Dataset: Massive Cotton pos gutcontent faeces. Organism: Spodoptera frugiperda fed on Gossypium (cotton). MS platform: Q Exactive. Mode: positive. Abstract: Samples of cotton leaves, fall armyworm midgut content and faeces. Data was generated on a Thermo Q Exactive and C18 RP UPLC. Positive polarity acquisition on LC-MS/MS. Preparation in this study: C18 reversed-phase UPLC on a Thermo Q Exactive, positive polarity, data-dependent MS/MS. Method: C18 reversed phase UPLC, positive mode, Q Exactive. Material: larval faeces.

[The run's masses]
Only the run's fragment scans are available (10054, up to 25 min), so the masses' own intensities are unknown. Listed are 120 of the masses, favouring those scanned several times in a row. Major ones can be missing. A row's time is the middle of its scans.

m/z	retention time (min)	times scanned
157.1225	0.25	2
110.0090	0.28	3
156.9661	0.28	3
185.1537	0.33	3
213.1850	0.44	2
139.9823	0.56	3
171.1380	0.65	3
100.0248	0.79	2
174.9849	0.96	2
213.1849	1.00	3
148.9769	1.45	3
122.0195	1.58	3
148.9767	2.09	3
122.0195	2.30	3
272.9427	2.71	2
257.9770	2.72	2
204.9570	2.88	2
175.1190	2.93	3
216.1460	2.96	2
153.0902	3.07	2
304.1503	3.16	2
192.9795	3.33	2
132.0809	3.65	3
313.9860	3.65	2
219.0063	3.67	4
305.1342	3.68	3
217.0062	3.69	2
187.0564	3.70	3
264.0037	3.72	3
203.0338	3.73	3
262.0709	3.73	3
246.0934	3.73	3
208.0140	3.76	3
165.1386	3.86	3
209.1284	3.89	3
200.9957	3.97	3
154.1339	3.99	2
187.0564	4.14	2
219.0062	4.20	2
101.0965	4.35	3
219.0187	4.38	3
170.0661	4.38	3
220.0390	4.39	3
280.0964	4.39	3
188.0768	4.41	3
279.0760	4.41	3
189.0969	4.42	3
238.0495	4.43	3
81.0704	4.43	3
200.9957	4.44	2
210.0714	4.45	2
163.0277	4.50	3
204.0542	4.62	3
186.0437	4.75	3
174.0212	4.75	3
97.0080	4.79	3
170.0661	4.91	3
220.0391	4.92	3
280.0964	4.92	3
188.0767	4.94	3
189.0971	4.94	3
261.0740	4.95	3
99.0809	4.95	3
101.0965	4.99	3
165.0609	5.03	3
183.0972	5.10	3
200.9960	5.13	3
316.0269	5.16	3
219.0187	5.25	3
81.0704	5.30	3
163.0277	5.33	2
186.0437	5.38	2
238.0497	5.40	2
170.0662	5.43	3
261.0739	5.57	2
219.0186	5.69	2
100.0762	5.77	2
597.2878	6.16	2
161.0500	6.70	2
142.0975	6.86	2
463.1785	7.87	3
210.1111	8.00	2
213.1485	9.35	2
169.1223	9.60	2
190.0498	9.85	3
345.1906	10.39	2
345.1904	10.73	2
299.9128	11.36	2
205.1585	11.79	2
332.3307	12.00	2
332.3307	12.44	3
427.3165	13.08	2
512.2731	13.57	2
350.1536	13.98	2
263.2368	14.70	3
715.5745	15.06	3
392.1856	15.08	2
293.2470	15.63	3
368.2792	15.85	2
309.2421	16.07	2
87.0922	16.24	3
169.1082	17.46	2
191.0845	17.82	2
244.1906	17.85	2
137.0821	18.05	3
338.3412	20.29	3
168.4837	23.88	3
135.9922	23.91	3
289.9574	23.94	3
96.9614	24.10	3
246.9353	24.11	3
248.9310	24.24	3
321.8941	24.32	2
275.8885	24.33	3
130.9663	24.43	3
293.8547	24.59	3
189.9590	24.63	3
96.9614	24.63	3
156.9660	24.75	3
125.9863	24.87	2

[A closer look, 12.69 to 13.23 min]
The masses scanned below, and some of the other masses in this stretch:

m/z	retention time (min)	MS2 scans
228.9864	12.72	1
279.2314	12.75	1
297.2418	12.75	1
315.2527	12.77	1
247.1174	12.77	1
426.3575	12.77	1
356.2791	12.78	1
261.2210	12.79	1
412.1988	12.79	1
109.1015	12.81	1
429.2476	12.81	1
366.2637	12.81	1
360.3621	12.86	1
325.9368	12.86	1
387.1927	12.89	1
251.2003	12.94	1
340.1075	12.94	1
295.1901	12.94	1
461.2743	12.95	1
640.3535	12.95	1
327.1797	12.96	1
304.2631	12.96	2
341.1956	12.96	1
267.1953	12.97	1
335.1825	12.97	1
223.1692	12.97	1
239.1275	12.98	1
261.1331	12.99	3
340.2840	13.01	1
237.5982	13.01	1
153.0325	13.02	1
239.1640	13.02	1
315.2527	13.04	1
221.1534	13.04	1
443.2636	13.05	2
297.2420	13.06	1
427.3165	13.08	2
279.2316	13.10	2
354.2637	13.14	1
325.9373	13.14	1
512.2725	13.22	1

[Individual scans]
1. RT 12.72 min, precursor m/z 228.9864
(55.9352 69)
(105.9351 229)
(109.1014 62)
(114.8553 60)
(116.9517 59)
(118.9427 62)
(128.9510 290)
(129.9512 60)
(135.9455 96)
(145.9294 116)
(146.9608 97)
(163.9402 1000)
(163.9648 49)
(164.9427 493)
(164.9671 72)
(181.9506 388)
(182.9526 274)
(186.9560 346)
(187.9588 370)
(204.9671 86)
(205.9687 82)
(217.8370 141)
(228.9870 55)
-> Reads as inorganic or metal-containing ion. Estimated probability 0.80.

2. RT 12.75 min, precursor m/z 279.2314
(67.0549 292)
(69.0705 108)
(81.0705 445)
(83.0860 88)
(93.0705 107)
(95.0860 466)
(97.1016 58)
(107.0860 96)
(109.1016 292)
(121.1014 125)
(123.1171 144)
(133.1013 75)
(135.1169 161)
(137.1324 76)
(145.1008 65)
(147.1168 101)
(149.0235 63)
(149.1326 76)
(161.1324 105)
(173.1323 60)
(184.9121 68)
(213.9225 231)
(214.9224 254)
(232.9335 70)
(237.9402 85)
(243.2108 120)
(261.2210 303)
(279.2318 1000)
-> The ion is C18H31O2+. Estimated probability 1.00.
Annotated peaks: 67.0549 = C5H7+ | 69.0705 = C5H9+ | 81.0705 = C6H9+ | 83.0860 = C6H11+ | 93.0705 = C7H9+ | 95.0860 = C7H11+ | 97.1016 = C7H13+ | 107.0860 = C8H11+ | 109.1016 = C8H13+ | 121.1014 = C9H13+ | 123.1171 = C9H15+ | 133.1013 = C10H13+ | 135.1169 = C10H15+ | 137.1324 = C10H17+ | 145.1008 = C11H13+ | 147.1168 = C11H15+ | 149.1326 = C11H17+ | 161.1324 = C12H17+ | 243.2108 = C18H27+ (2 H2O lost) | 279.2318 = C18H31O2+ (precursor)

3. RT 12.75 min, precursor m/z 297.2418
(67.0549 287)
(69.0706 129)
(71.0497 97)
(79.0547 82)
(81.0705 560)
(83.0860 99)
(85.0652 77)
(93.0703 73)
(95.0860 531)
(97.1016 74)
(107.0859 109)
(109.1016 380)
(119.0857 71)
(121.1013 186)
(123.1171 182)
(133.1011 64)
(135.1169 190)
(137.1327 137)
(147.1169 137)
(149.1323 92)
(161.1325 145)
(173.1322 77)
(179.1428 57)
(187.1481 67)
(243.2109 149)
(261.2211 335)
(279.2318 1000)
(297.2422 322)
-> The ion is C18H33O3+. Estimated probability 1.00.
Annotated peaks: 67.0549 = C5H7+ | 69.0706 = C5H9+ | 71.0497 = C4H7O+ | 79.0547 = C6H7+ | 81.0705 = C6H9+ | 83.0860 = C6H11+ | 85.0652 = C5H9O+ | 93.0703 = C7H9+ | 95.0860 = C7H11+ | 97.1016 = C7H13+ | 107.0859 = C8H11+ | 109.1016 = C8H13+ | 119.0857 = C9H11+ | 121.1013 = C9H13+ | 123.1171 = C9H15+ | 133.1011 = C10H13+ | 135.1169 = C10H15+ | 137.1327 = C10H17+ | 147.1169 = C11H15+ | 149.1323 = C11H17+ | 161.1325 = C12H17+ | 179.1428 = C12H19O+ | 243.2109 = C18H27+ (3 H2O lost) | 279.2318 = C18H31O2+ (H2O lost) | 297.2422 = C18H33O3+ (precursor)

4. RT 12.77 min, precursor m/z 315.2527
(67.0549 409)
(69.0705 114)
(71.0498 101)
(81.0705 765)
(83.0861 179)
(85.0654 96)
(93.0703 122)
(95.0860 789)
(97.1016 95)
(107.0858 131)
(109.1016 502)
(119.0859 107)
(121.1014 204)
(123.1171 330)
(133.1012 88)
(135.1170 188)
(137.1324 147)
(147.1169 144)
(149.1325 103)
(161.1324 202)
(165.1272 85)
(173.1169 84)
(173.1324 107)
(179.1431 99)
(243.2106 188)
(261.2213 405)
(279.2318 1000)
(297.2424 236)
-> C18H35O4+; most likely C18H34O4 as [M+H]+. No structure assigned. Estimated probability 0.81.
Annotated peaks: 67.0549 = C5H7+ | 69.0705 = C5H9+ | 71.0498 = C4H7O+ | 81.0705 = C6H9+ | 83.0861 = C6H11+ | 85.0654 = C5H9O+ | 93.0703 = C7H9+ | 95.0860 = C7H11+ | 97.1016 = C7H13+ | 107.0858 = C8H11+ | 109.1016 = C8H13+ | 119.0859 = C9H11+ | 121.1014 = C9H13+ | 123.1171 = C9H15+ | 133.1012 = C10H13+ | 135.1170 = C10H15+ | 137.1324 = C10H17+ | 147.1169 = C11H15+ | 149.1325 = C11H17+ | 161.1324 = C12H17+ | 165.1272 = C11H17O+ | 173.1169 = C9H17O3+ | 173.1324 = C13H17+ | 243.2106 = C18H27+ | 261.2213 = C18H29O+ (3 H2O lost) | 279.2318 = C18H31O2+ (2 H2O lost) | 297.2424 = C18H33O3+ (H2O lost)
Ranked candidates for C18H34O4 [M+H]+: 18-hydroxy-(9,10)-epoxy-octadecanoate, O=C(O)CCCCCCCC1OC1CCCCCCCCO, p=10% | not listed, p=90%

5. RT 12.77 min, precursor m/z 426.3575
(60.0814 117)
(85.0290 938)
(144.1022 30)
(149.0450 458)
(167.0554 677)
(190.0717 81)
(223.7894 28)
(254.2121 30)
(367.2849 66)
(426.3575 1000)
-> Level 3: CAR 18:1 | C25H47NO4 | [M+H]+.
Annotated peaks: 60.0814 = C3H10N+ | 85.0290 = C4H5O2+ | 367.2849 = C22H39O4+ (C3H9N lost) | 426.3575 = C25H48NO4+ (precursor)

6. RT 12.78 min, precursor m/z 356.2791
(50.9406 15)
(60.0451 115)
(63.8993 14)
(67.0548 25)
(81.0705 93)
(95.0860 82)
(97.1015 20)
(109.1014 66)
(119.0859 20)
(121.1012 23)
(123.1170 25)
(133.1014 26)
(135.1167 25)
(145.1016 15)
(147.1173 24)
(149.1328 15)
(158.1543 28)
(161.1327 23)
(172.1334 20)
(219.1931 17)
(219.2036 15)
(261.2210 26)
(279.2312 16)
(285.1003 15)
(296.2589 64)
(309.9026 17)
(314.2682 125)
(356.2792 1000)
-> C20H38NO4+; most likely C20H37NO4 as [M+H]+. No structure assigned. Estimated probability 0.74.
Annotated peaks: 60.0451 = C2H6NO+ | 67.0548 = C5H7+ | 81.0705 = C6H9+ | 95.0860 = C7H11+ | 97.1015 = C7H13+ | 109.1014 = C8H13+ | 119.0859 = C9H11+ | 121.1012 = C9H13+ | 123.1170 = C9H15+ | 133.1014 = C10H13+ | 135.1167 = C10H15+ | 145.1016 = C11H13+ | 147.1173 = C11H15+ | 149.1328 = C11H17+ | 158.1543 = C9H20NO+ | 161.1327 = C12H17+ | 172.1334 = C9H18NO2+ | 296.2589 = C18H34NO2+ (C2H4O2 lost) | 356.2792 = C20H38NO4+ (precursor)

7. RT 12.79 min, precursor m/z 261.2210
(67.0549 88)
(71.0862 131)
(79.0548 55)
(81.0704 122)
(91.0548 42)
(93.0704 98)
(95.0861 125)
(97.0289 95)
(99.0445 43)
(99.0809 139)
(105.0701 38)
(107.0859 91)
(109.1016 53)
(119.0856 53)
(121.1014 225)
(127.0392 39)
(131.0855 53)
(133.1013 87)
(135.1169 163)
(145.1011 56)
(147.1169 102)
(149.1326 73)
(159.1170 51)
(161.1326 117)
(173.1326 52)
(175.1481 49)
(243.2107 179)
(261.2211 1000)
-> The ion is C18H29O+. Estimated probability 1.00.
Annotated peaks: 67.0549 = C5H7+ | 71.0862 = C5H11+ | 79.0548 = C6H7+ | 81.0704 = C6H9+ | 91.0548 = C7H7+ | 93.0704 = C7H9+ | 95.0861 = C7H11+ | 99.0809 = C6H11O+ | 105.0701 = C8H9+ | 107.0859 = C8H11+ | 109.1016 = C8H13+ | 119.0856 = C9H11+ | 121.1014 = C9H13+ | 131.0855 = C10H11+ | 133.1013 = C10H13+ | 135.1169 = C10H15+ | 145.1011 = C11H13+ | 147.1169 = C11H15+ | 149.1326 = C11H17+ | 159.1170 = C12H15+ | 161.1326 = C12H17+ | 173.1326 = C13H17+ (C5H12O lost) | 175.1481 = C13H19+ (C5H10O lost) | 243.2107 = C18H27+ (H2O lost) | 261.2211 = C18H29O+ (precursor)

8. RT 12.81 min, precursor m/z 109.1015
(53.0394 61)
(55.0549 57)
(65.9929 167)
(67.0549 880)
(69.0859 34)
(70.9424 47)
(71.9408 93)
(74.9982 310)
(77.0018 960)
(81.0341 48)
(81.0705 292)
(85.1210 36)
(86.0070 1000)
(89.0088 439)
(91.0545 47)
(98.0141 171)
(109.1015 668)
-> The ion is C8H13+. Possibly formed in the source. Some main peaks are unassigned, so the spectrum may be mixed.

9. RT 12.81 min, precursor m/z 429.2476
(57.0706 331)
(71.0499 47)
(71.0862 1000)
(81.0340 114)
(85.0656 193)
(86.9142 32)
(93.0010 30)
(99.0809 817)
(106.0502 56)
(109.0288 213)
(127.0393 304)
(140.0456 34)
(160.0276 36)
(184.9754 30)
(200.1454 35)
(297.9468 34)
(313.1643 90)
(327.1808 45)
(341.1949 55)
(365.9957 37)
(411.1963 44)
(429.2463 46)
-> The ion is C22H37O8+. Estimated probability 1.00.
Annotated peaks: 57.0706 = C4H9+ | 71.0499 = C4H7O+ | 71.0862 = C5H11+ | 81.0340 = C5H5O+ | 85.0656 = C5H9O+ | 99.0809 = C6H11O+ | 109.0288 = C6H5O2+ | 127.0393 = C6H7O3+ | 327.1808 = C17H27O6+ | 429.2463 = C22H37O8+ (precursor)

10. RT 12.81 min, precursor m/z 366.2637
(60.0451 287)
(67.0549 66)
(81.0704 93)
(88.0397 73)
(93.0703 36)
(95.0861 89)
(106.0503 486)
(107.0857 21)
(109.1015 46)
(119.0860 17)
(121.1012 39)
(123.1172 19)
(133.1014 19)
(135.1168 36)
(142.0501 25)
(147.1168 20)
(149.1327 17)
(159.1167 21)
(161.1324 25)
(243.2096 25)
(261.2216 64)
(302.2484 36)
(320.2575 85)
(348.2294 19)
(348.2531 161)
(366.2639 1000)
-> The ion is C21H36NO4+. Estimated probability 1.00. Class: Carboxylic acids and derivatives.
Annotated peaks: 60.0451 = C2H6NO+ | 67.0549 = C5H7+ | 81.0704 = C6H9+ | 88.0397 = C3H6NO2+ | 93.0703 = C7H9+ | 95.0861 = C7H11+ | 106.0503 = C3H8NO3+ | 107.0857 = C8H11+ | 109.1015 = C8H13+ | 121.1012 = C9H13+ | 135.1168 = C10H15+ | 142.0501 = C6H8NO3+ | 147.1168 = C11H15+ | 159.1167 = C12H15+ | 161.1324 = C12H17+ | 261.2216 = C18H29O+ | 302.2484 = C20H32NO+ (CH2O2 + H2O lost) | 348.2531 = C21H34NO3+ (H2O lost) | 366.2639 = C21H36NO4+ (precursor)

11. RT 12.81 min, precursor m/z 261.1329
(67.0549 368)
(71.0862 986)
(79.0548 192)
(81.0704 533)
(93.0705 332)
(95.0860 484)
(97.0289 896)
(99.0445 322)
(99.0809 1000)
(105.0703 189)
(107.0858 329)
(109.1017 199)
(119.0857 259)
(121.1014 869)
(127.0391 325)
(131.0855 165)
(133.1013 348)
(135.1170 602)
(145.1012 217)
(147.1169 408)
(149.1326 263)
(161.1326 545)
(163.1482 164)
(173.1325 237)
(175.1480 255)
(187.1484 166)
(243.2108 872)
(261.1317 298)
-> Best ion formula, uncertain: C12H21O6+. Estimated probability 0.73.
Annotated peaks: 67.0549 = C5H7+ | 71.0862 = C5H11+ | 79.0548 = C6H7+ | 81.0704 = C6H9+ | 93.0705 = C7H9+ | 95.0860 = C7H11+ | 97.0289 = C5H5O2+ | 99.0445 = C5H7O2+ | 99.0809 = C6H11O+ | 105.0703 = C8H9+ | 107.0858 = C8H11+ | 109.1017 = C8H13+ | 119.0857 = C9H11+ | 121.1014 = C9H13+ | 127.0391 = C6H7O3+ | 131.0855 = C10H11+ | 133.1013 = C10H13+ | 135.1170 = C10H15+ | 145.1012 = C11H13+ | 147.1169 = C11H15+ | 149.1326 = C11H17+ | 261.1317 = C12H21O6+ (precursor)

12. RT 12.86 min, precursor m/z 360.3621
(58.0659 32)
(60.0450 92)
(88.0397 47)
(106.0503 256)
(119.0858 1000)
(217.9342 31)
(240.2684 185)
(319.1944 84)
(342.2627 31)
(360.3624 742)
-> The ion is C25H46N+. Estimated probability 0.97.
Annotated peaks: 119.0858 = C9H11+ | 240.2684 = C16H34N+ | 360.3624 = C25H46N+ (precursor)

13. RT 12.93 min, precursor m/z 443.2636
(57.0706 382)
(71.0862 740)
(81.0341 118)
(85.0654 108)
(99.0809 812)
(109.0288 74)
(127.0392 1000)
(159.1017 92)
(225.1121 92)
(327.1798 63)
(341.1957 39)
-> The ion is C23H39O8+. Estimated probability 0.98.
Annotated peaks: 57.0706 = C4H9+ | 71.0862 = C5H11+ | 81.0341 = C5H5O+ | 85.0654 = C5H9O+ | 99.0809 = C6H11O+ | 109.0288 = C6H5O2+ | 127.0392 = C6H7O3+ | 159.1017 = C8H15O3+ | 225.1121 = C12H17O4+

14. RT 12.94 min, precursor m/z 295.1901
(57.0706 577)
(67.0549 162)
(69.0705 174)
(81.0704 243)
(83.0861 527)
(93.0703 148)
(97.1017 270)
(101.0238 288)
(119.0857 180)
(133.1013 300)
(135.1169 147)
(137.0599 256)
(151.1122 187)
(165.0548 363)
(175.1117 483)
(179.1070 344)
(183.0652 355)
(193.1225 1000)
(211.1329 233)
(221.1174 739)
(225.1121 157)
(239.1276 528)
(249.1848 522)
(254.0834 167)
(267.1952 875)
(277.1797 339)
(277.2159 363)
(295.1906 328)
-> The ion is C17H27O4+. Estimated probability 0.99.
Annotated peaks: 57.0706 = C4H9+ | 67.0549 = C5H7+ | 69.0705 = C5H9+ | 81.0704 = C6H9+ | 83.0861 = C6H11+ | 93.0703 = C7H9+ | 97.1017 = C7H13+ | 101.0238 = C4H5O3+ | 119.0857 = C9H11+ | 133.1013 = C10H13+ | 135.1169 = C10H15+ | 137.0599 = C8H9O2+ | 151.1122 = C10H15O+ | 165.0548 = C9H9O3+ | 175.1117 = C12H15O+ | 179.1070 = C11H15O2+ | 183.0652 = C9H11O4+ | 193.1225 = C12H17O2+ | 211.1329 = C12H19O3+ (C5H8O lost) | 221.1174 = C13H17O3+ (C4H10O lost) | 225.1121 = C12H17O4+ (C5H10 lost) | 239.1276 = C13H19O4+ (C4H8 lost) | 249.1848 = C16H25O2+ (CH2O2 lost) | 277.1797 = C17H25O3+ (H2O lost) | 295.1906 = C17H27O4+ (precursor)

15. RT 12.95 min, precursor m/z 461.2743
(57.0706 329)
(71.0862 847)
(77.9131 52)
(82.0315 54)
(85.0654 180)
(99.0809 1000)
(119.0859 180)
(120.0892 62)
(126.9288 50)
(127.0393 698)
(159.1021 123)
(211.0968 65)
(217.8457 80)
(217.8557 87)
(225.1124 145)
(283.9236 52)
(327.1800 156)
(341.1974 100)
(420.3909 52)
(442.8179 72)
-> The ion is C23H41O9+. Another ion of the same compound would help confirm this. Estimated probability 0.90.
Annotated peaks: 57.0706 = C4H9+ | 71.0862 = C5H11+ | 85.0654 = C5H9O+ | 99.0809 = C6H11O+ | 119.0859 = C9H11+ | 127.0393 = C6H7O3+ | 159.1021 = C8H15O3+ | 211.0968 = C11H15O4+ | 225.1124 = C12H17O4+ | 341.1974 = C18H29O6+

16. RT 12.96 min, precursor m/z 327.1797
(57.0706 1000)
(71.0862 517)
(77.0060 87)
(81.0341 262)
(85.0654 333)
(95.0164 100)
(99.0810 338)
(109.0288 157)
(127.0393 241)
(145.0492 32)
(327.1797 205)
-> Candidate ion formulas, none certain: C17H27O6+, score 0.76. If right, neutral C17H26O6, [M+H]+. If C17H27O6+: fragment formulas: 127.0393 C6H7O3+, 109.0288 C6H5O2+, 99.0810 C6H11O+, 85.0654 C5H9O+, 81.0341 C5H5O+, 71.0862 C5H11+, 57.0706 C4H9+. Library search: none.

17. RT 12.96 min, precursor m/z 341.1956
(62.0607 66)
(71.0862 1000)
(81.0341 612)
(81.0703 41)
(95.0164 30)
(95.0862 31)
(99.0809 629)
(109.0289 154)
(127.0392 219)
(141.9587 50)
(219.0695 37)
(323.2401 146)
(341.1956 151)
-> The ion is C18H29O6+. Another ion of the same compound would help confirm this. Estimated probability 0.97.
Annotated peaks: 71.0862 = C5H11+ | 81.0341 = C5H5O+ | 81.0703 = C6H9+ | 99.0809 = C6H11O+ | 109.0289 = C6H5O2+ | 127.0392 = C6H7O3+ | 341.1956 = C18H29O6+ (precursor)

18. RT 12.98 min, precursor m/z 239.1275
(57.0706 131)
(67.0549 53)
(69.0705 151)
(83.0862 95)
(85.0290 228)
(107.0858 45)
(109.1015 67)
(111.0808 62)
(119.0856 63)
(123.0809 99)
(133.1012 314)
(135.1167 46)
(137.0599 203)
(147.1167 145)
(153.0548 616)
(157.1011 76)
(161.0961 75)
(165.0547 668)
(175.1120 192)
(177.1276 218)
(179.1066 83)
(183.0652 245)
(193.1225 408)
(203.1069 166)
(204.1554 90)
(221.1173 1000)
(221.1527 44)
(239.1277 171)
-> The ion is C13H19O4+. Estimated probability 0.99.
Annotated peaks: 57.0706 = C4H9+ | 67.0549 = C5H7+ | 69.0705 = C5H9+ | 83.0862 = C6H11+ | 85.0290 = C4H5O2+ | 107.0858 = C8H11+ | 109.1015 = C8H13+ | 111.0808 = C7H11O+ | 119.0856 = C9H11+ | 123.0809 = C8H11O+ | 133.1012 = C10H13+ | 135.1167 = C10H15+ | 137.0599 = C8H9O2+ | 147.1167 = C11H15+ (C2H4O4 lost) | 153.0548 = C8H9O3+ (C5H10O lost) | 157.1011 = C12H13+ | 161.0961 = C11H13O+ (C2H6O3 lost) | 165.0547 = C9H9O3+ (C4H10O lost) | 175.1120 = C12H15O+ (CH2O2 + H2O lost) | 177.1276 = C12H17O+ (CH2O3 lost) | 179.1066 = C11H15O2+ (C2H4O2 lost) | 183.0652 = C9H11O4+ (C4H8 lost) | 193.1225 = C12H17O2+ (CH2O2 lost) | 203.1069 = C13H15O2+ (2 H2O lost) | 221.1173 = C13H17O3+ (H2O lost) | 239.1277 = C13H19O4+ (precursor)

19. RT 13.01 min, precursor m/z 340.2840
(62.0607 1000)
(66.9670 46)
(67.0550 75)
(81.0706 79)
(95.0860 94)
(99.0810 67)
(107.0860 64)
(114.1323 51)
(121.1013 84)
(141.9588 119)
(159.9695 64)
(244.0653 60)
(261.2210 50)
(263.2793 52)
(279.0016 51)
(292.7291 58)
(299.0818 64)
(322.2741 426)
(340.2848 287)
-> A weak lead: NAE 18:2;O, C20H37NO3, [M+H]+. Estimated probability 0.52.
Annotated peaks: 62.0607 = C2H8NO+ | 67.0550 = C5H7+ | 81.0706 = C6H9+ | 95.0860 = C7H11+ | 99.0810 = C6H11O+ | 107.0860 = C8H11+ | 121.1013 = C9H13+ | 322.2741 = C20H36NO2+ (H2O lost) | 340.2848 = C20H38NO3+ (precursor)

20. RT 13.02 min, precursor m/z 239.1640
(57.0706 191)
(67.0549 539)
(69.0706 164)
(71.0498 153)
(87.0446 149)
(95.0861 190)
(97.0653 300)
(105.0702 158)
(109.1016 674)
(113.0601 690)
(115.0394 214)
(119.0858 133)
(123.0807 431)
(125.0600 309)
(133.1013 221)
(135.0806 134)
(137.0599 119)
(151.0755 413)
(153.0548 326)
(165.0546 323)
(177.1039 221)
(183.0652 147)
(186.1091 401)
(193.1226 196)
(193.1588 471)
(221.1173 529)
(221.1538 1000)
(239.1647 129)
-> The ion is C14H23O3+. Estimated probability 0.99.
Annotated peaks: 57.0706 = C4H9+ | 67.0549 = C5H7+ | 69.0706 = C5H9+ | 71.0498 = C4H7O+ | 87.0446 = C4H7O2+ | 95.0861 = C7H11+ | 97.0653 = C6H9O+ | 105.0702 = C8H9+ | 109.1016 = C8H13+ | 113.0601 = C6H9O2+ | 115.0394 = C5H7O3+ | 119.0858 = C9H11+ | 123.0807 = C8H11O+ | 125.0600 = C7H9O2+ | 133.1013 = C10H13+ | 135.0806 = C9H11O+ | 137.0599 = C8H9O2+ | 151.0755 = C9H11O2+ (C5H12O lost) | 153.0548 = C8H9O3+ (C6H14 lost) | 193.1226 = C12H17O2+ (C2H6O lost) | 193.1588 = C13H21O+ (CH2O2 lost) | 221.1538 = C14H21O2+ (H2O lost) | 239.1647 = C14H23O3+ (precursor)

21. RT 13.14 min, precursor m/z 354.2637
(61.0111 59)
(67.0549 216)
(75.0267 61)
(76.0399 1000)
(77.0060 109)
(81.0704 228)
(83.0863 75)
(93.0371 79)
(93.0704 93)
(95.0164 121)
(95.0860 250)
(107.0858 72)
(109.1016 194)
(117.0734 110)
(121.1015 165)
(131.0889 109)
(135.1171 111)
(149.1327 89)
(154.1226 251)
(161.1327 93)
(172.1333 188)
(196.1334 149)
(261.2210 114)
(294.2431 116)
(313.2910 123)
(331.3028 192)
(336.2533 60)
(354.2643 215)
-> Probably FA 18:2;O amide of glycine, C20H35NO4, as [M+H]+. Estimated probability 0.76.
Annotated peaks: 67.0549 = C5H7+ | 76.0399 = C2H6NO2+ | 81.0704 = C6H9+ | 83.0863 = C6H11+ | 93.0704 = C7H9+ | 95.0860 = C7H11+ | 107.0858 = C8H11+ | 109.1016 = C8H13+ | 121.1015 = C9H13+ | 135.1171 = C10H15+ | 149.1327 = C11H17+ | 154.1226 = C9H16NO+ | 161.1327 = C12H17+ | 172.1333 = C9H18NO2+ | 196.1334 = C11H18NO2+ | 294.2431 = C18H32NO2+ (C2H4O2 lost) | 336.2533 = C20H34NO3+ (H2O lost) | 354.2643 = C20H36NO4+ (precursor)

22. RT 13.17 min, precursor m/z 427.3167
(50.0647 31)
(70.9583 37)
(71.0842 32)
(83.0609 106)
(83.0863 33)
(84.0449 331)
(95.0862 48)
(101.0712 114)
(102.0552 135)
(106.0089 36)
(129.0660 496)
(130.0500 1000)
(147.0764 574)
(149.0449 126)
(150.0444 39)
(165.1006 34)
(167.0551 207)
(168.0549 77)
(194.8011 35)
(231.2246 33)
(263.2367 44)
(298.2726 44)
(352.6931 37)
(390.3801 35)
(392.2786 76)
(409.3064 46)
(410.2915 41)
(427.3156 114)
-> C23H43N2O5+; most likely C23H42N2O5 as [M+H]+. No structure assigned. Estimated probability 0.91.
Annotated peaks: 83.0609 = C4H7N2+ | 84.0449 = C4H6NO+ | 95.0862 = C7H11+ | 101.0712 = C4H9N2O+ | 102.0552 = C4H8NO2+ | 129.0660 = C5H9N2O2+ | 130.0500 = C5H8NO3+ | 147.0764 = C5H11N2O3+ | 149.0449 = C5H9O5+ | 409.3064 = C23H41N2O4+ (H2O lost) | 410.2915 = C23H40NO5+ (NH3 lost) | 427.3156 = C23H43N2O5+ (precursor)

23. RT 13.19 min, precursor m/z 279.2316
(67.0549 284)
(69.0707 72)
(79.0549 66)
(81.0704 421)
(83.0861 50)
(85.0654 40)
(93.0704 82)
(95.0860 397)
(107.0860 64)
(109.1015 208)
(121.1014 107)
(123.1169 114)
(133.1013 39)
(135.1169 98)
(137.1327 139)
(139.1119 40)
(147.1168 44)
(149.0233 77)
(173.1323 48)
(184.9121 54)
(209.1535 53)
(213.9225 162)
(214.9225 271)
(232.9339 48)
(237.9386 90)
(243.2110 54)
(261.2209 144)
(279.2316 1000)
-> The ion is C18H31O2+. Estimated probability 1.00.
Annotated peaks: 67.0549 = C5H7+ | 69.0707 = C5H9+ | 79.0549 = C6H7+ | 81.0704 = C6H9+ | 83.0861 = C6H11+ | 85.0654 = C5H9O+ | 93.0704 = C7H9+ | 95.0860 = C7H11+ | 107.0860 = C8H11+ | 109.1015 = C8H13+ | 121.1014 = C9H13+ | 123.1169 = C9H15+ | 133.1013 = C10H13+ | 135.1169 = C10H15+ | 137.1327 = C10H17+ | 139.1119 = C9H15O+ | 147.1168 = C11H15+ | 209.1535 = C13H21O2+ (C5H10 lost) | 243.2110 = C18H27+ (2 H2O lost) | 279.2316 = C18H31O2+ (precursor)

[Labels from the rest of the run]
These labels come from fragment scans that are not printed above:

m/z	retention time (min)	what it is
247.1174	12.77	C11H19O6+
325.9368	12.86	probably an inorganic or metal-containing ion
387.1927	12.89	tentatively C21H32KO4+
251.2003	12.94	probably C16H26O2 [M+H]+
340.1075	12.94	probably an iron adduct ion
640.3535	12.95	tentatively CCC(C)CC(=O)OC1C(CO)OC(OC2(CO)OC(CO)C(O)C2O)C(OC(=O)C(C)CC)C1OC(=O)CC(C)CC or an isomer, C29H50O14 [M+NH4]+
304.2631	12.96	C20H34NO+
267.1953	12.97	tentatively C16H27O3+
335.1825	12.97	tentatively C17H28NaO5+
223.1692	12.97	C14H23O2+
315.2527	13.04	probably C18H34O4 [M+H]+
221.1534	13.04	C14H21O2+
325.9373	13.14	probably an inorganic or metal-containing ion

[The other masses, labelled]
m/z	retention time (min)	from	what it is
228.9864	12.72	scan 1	probably an inorganic or metal-containing ion
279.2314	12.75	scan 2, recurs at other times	C18H31O2+ (perhaps background, or a peak's tail)
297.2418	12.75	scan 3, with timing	probably [M+H-H2O]+ of the molecule that gives 315.2527 (C18H34O4)
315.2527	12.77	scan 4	probably C18H34O4 [M+H]+
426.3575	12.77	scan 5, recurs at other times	CAR 18:1, C25H47NO4 [M+H]+ (perhaps background, or a peak's tail)
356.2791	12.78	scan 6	probably C20H37NO4 [M+H]+
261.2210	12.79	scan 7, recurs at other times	C18H29O+ (perhaps background, or a peak's tail)
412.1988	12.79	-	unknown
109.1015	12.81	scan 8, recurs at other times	probably C8H13+ (the spectrum may be mixed) (perhaps background, or a peak's tail)
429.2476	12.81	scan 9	C22H37O8+
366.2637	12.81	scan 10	C21H36NO4+
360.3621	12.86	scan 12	C25H46N+
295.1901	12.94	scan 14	C17H27O4+
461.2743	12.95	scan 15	probably C23H41O9+
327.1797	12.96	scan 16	unknown
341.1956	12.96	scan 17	probably C18H29O6+
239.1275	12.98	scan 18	C13H19O4+
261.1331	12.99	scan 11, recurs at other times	tentatively C12H21O6+ (perhaps background, or a peak's tail)
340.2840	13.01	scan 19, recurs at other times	tentatively NAE 18:2;O, C20H37NO3 [M+H]+ (perhaps background, or a peak's tail)
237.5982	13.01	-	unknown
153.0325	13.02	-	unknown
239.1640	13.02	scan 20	C14H23O3+
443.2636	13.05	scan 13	C23H39O8+
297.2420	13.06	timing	probably [M+H-H2O]+ of the molecule that gives 315.2527 (C18H34O4)
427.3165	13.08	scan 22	probably C23H42N2O5 [M+H]+
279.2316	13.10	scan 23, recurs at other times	C18H31O2+ (perhaps background, or a peak's tail)
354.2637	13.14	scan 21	likely FA 18:2;O amide of glycine, C20H35NO4 [M+H]+
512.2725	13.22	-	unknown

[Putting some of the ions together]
- At 12.77 min, 2 masses probably come from one molecule, C18H34O4: 315.2527 [M+H]+ and 297.2418 [M+H-H2O]+.
- At 13.04 min, 2 masses probably come from one molecule, C18H34O4: 315.2527 [M+H]+ and 297.2420 [M+H-H2O]+.